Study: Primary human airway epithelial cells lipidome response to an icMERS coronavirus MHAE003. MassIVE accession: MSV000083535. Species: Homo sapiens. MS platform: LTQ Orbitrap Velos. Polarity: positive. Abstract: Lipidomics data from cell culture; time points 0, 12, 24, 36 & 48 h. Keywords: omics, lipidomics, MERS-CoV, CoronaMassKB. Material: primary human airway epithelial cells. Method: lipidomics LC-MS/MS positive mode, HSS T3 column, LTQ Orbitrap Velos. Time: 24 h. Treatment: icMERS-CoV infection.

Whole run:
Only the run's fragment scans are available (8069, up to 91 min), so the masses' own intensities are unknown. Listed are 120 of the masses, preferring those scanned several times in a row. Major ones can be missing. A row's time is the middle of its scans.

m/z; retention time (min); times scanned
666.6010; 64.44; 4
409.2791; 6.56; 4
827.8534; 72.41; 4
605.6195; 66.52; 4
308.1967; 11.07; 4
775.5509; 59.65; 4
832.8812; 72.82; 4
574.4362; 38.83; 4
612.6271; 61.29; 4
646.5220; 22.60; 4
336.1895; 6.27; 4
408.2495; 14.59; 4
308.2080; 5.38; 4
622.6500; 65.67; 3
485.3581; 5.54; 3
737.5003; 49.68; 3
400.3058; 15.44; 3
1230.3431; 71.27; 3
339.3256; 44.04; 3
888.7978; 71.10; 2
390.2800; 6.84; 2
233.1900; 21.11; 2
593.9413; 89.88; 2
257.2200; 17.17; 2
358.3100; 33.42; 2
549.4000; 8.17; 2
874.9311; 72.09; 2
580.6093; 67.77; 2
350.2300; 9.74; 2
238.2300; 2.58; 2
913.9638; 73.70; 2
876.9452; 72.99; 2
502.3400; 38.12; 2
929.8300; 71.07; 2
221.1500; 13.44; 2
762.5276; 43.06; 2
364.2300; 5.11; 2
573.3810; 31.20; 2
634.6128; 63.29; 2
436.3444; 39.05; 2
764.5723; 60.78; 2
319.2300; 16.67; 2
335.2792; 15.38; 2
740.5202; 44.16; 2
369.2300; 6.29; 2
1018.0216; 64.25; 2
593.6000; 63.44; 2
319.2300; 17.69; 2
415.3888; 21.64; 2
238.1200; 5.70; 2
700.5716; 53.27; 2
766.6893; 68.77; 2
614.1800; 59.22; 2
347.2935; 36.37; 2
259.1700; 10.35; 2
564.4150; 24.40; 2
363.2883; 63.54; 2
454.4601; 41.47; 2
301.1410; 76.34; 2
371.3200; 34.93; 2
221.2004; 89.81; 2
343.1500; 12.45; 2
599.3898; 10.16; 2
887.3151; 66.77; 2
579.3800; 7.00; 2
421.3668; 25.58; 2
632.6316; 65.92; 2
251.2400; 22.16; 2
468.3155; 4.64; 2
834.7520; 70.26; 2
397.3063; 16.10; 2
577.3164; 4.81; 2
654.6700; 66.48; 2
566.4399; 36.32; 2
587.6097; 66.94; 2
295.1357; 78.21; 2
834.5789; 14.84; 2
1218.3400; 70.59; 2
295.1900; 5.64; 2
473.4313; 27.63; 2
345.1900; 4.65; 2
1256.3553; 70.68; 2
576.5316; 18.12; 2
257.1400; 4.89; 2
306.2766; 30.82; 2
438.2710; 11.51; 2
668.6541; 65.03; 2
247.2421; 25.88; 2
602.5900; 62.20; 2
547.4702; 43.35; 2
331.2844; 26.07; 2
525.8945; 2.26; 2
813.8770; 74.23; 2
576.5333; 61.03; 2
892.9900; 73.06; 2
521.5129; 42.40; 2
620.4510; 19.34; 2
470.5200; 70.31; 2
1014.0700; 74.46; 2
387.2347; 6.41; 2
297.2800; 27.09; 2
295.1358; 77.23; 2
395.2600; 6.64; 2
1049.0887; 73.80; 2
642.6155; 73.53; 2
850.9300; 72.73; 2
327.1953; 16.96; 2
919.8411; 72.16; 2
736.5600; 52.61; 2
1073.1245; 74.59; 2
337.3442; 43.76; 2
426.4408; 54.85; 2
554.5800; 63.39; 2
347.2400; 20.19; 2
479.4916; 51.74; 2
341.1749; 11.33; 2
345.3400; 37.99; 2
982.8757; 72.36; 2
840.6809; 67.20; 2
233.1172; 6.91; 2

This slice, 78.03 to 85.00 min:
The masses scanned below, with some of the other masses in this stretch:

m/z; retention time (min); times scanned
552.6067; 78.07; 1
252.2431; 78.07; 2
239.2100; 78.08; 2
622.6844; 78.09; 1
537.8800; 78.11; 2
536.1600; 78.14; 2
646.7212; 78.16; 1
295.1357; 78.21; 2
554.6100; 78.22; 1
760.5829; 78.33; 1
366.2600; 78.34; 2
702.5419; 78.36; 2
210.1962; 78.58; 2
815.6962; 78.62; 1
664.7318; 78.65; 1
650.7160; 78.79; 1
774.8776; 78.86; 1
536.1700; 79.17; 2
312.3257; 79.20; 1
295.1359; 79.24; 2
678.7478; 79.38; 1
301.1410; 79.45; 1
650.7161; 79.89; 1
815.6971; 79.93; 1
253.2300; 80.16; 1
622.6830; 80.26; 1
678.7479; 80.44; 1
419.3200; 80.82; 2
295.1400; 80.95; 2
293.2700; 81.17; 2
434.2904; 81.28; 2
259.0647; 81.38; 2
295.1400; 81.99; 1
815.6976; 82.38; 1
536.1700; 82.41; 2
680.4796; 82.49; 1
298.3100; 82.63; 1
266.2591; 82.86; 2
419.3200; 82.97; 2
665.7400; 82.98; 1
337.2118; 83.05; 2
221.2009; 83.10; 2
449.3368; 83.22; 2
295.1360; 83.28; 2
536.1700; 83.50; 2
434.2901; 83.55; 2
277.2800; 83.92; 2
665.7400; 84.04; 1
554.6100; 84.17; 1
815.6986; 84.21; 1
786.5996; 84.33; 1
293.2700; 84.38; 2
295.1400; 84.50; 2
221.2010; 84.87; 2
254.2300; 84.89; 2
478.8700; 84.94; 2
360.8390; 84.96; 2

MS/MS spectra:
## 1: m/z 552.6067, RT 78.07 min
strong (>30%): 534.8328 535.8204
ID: Ion formula probably C37H78NO+. A better scan would help confirm this.

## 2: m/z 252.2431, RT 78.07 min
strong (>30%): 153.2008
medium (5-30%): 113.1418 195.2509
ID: Composition C15H30N3+; not identified further. A better scan would help confirm this. Some main peaks are unassigned, so the spectrum may be mixed.

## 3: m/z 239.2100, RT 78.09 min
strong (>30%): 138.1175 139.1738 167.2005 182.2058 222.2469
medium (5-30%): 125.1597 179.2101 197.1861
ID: Composition C14H27N2O+; not identified further. A better scan would help confirm this. Some main peaks are unassigned, so the spectrum may be mixed.

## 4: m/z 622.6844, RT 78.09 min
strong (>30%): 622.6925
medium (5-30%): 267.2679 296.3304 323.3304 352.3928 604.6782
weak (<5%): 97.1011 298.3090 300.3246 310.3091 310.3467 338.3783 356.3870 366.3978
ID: Ranked ion formulas (unconfirmed): C42H88NO+ 0.81. Assuming C42H88NO+: peaks explained: 604.6782 C42H86N+, 356.3870 C23H50NO+, 352.3928 C24H50N+, 338.3783 C23H48N+, 323.3304 C22H43O+, 310.3467 C21H44N+, 300.3246 C19H42NO+, 298.3090 C19H40NO+, 296.3304 C20H42N+, 267.2679 C18H35O+, 97.1011 C7H13+.

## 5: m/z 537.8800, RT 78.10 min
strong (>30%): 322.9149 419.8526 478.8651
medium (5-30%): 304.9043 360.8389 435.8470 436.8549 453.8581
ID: Reads as inorganic or metal-containing ion.

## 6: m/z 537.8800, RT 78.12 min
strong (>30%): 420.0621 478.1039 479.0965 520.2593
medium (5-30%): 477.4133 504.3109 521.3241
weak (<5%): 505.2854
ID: Reads as inorganic or metal-containing ion. A better scan would help confirm this.

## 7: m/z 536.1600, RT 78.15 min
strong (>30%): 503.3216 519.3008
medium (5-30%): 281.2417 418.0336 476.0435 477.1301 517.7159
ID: Reads as siloxane background ion. A better scan would help confirm this.

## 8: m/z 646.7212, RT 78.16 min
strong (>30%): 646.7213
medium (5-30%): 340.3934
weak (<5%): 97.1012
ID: Ion formula probably C45H92N+.
Peak assignments: 97.1012 C7H13+ | 340.3934 C23H50N+ | 646.7213 precursor
Candidates for C45H91N [M+H]+, with the chance of each: CCCCCCCCC=CCCCCCCCCCCCCN(C)CCCCCCCCCCCCCCCCCCCCCC (in silico) 0.11 | none of these 0.89

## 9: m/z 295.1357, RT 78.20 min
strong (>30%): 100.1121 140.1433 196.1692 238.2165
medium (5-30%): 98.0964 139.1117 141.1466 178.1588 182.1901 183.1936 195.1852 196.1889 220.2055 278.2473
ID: Low-mass fragments fit 100.1121 C6H14N+, 98.0964 C6H12N+.

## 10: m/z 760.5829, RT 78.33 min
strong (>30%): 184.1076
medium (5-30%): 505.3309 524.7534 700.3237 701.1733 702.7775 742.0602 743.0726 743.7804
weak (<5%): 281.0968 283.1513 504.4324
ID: Composition C42H83NO8P+; not identified further. A better scan would help confirm this.

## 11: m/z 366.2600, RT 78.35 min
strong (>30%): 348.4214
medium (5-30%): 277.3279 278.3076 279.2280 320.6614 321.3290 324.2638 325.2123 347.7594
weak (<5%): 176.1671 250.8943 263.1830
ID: Ion formula probably C21H36NO4+. A better scan would help confirm this. Some main peaks are unassigned, so the spectrum may be mixed.

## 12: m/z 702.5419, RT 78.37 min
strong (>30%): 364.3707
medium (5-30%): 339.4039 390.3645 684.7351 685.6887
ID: Composition C39H77NO7P+; not identified further. Likely class: Glycerophospholipids. A better scan would help confirm this.

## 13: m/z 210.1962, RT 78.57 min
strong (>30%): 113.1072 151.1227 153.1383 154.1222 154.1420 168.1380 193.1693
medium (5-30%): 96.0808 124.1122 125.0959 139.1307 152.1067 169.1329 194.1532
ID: Ion C12H24N3+, likely [M+H]+ of C12H23N3; structure open. A better scan would help confirm this.
Peak assignments: 96.0808 C6H10N+ | 113.1072 C6H13N2+ loss of C6H11N | 124.1122 C8H14N+ loss of C4H10N2 | 151.1227 C9H15N2+ loss of C3H9N | 153.1383 C9H17N2+ loss of C3H7N | 193.1693 C12H21N2+ loss of NH3

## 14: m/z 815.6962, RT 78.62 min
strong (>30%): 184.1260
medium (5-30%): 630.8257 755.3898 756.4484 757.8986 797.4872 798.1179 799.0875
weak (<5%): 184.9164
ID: Tentatively the lipid SM 42:1;O2 (C47H96N2O6P, [M]+).

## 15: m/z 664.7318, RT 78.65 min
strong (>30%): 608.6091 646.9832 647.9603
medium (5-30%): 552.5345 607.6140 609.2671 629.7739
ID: Reads as inorganic or metal-containing ion. A better scan would help confirm this.

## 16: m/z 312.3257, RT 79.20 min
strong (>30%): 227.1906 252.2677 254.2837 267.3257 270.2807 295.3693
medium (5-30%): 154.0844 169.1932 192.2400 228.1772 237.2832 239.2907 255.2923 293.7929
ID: Ion formula probably C20H42NO+.
Peak assignments: 252.2677 C17H34N+ loss of C3H8O | 254.2837 C17H36N+ loss of C3H6O | 270.2807 C17H36NO+ loss of C3H6

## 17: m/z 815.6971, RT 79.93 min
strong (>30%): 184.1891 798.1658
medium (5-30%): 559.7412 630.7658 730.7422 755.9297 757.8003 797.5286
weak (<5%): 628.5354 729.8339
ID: Ion formula probably C47H96N2O6P+.

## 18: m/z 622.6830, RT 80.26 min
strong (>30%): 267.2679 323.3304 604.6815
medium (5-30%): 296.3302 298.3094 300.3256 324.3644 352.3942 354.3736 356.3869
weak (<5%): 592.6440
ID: Reads as inorganic or metal-containing ion. A better scan would help confirm this.

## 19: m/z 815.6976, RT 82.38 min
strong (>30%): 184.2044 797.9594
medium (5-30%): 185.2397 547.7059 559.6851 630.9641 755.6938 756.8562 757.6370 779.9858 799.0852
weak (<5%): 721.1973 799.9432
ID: Ion formula probably C47H96N2O6P+.

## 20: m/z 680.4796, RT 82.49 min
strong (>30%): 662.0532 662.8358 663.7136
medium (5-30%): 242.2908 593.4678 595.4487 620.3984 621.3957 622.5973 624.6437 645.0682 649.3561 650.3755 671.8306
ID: Ion formula probably C42H67NO4P+. Another ion of the same compound would help confirm this.

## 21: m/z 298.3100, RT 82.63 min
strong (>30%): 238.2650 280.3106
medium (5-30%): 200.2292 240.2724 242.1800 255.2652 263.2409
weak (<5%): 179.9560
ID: Composition C19H40NO+; not identified further. Some main peaks are unassigned, so the spectrum may be mixed.

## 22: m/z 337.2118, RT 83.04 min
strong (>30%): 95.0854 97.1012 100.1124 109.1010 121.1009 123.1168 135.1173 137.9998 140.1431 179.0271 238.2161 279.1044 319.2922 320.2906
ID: Low-mass fragments fit 140.1431 C9H18N+, 135.1173 C10H15+, 123.1168 C9H15+, 121.1009 C9H13+, 109.1010 C8H13+, 100.1124 C6H14N+, 97.1012 C7H13+, 95.0854 C7H11+.

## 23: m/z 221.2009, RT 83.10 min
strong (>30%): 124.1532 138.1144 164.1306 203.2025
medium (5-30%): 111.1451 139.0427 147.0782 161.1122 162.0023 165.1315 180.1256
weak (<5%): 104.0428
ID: Likely Antioxidant 22, CCC(C)Nc1ccc(NC(C)CC)cc1 (C14H24N2, [M+H]+). Some main peaks are unassigned, so the spectrum may be mixed.

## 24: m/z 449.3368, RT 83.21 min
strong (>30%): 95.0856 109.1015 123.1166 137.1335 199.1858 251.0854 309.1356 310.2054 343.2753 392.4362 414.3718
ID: Ion formula probably C26H45N2O4+.
Peak assignments: 95.0856 C7H11+ | 109.1015 C8H13+ | 123.1166 C9H15+ | 137.1335 C10H17+ | 343.2753 C22H35N2O+

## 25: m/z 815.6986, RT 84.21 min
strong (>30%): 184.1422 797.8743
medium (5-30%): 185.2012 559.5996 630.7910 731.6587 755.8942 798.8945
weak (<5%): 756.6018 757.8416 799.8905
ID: Ion formula probably C47H96N2O6P+.

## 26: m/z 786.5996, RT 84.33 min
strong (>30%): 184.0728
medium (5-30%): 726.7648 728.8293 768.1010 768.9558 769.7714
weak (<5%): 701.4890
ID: Fragments are those of a phosphatidylcholine. Mass fits PC 36:2, C44H84NO8P, as [M+H]+.
Peak assignments: 184.0728 C5H15NO4P+

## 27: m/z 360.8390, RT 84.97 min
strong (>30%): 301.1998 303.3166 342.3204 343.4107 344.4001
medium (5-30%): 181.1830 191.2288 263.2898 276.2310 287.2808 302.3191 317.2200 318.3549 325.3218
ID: Reads as inorganic or metal-containing ion. A better scan would help confirm this.

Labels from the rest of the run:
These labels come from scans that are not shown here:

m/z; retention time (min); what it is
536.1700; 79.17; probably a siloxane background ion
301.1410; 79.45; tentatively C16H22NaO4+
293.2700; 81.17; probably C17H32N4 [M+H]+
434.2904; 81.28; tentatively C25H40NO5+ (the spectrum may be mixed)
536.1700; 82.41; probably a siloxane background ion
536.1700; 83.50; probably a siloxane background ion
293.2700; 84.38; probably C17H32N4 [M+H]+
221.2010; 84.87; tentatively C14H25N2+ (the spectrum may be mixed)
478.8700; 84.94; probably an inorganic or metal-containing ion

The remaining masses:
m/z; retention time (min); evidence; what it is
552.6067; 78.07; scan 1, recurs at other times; tentatively C37H78NO+ (perhaps background, or a peak's tail)
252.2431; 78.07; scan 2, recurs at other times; probably C15H30N3+ (the spectrum may be mixed) (perhaps background, or a peak's tail)
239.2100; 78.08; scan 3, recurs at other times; probably C14H27N2O+ (the spectrum may be mixed) (perhaps background, or a peak's tail)
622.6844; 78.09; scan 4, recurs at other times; no label (perhaps background, or a peak's tail)
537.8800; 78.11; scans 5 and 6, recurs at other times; probably an inorganic or metal-containing ion (perhaps background, or a peak's tail)
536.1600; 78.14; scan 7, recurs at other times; probably a siloxane background ion (perhaps background, or a peak's tail)
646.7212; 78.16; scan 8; tentatively C45H92N+
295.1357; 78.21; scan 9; no label
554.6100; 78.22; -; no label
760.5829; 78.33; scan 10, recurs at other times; probably C42H83NO8P+ (perhaps background, or a peak's tail)
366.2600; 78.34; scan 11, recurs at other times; tentatively C21H36NO4+ (the spectrum may be mixed) (perhaps background, or a peak's tail)
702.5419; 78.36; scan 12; probably C39H77NO7P+
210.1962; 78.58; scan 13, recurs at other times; probably C12H23N3 [M+H]+ (perhaps background, or a peak's tail)
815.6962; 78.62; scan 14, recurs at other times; tentatively SM 42:1;O2, C47H96N2O6P [M]+ (perhaps background, or a peak's tail)
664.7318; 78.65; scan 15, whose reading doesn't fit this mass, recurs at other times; no label (perhaps background, or a peak's tail)
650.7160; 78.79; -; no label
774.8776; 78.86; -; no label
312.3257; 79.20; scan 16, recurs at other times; tentatively C20H42NO+ (perhaps background, or a peak's tail)
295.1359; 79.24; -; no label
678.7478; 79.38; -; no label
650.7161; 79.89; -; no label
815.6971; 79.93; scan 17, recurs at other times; tentatively C47H96N2O6P+ (perhaps background, or a peak's tail)
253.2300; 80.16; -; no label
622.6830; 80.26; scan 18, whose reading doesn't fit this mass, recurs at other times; no label (perhaps background, or a peak's tail)
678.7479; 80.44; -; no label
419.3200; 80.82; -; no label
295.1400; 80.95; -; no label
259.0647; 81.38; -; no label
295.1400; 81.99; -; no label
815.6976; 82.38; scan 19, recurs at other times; tentatively C47H96N2O6P+ (perhaps background, or a peak's tail)
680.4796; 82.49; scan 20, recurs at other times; tentatively C42H67NO4P+ (perhaps background, or a peak's tail)
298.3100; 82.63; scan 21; probably C19H40NO+ (the spectrum may be mixed)
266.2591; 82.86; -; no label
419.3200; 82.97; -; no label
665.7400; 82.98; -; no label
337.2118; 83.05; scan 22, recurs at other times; no label (perhaps background, or a peak's tail)
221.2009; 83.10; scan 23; likely Antioxidant 22, C14H24N2 [M+H]+ (the spectrum may be mixed)
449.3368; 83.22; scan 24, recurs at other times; tentatively C26H45N2O4+ (perhaps background, or a peak's tail)
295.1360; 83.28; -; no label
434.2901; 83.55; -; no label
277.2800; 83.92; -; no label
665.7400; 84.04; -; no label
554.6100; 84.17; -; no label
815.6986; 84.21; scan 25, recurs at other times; tentatively C47H96N2O6P+ (perhaps background, or a peak's tail)
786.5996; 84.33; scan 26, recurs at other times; PC 36:2, C44H84NO8P [M+H]+ (perhaps background, or a peak's tail)
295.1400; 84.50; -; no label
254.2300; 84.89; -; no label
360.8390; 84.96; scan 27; probably an inorganic or metal-containing ion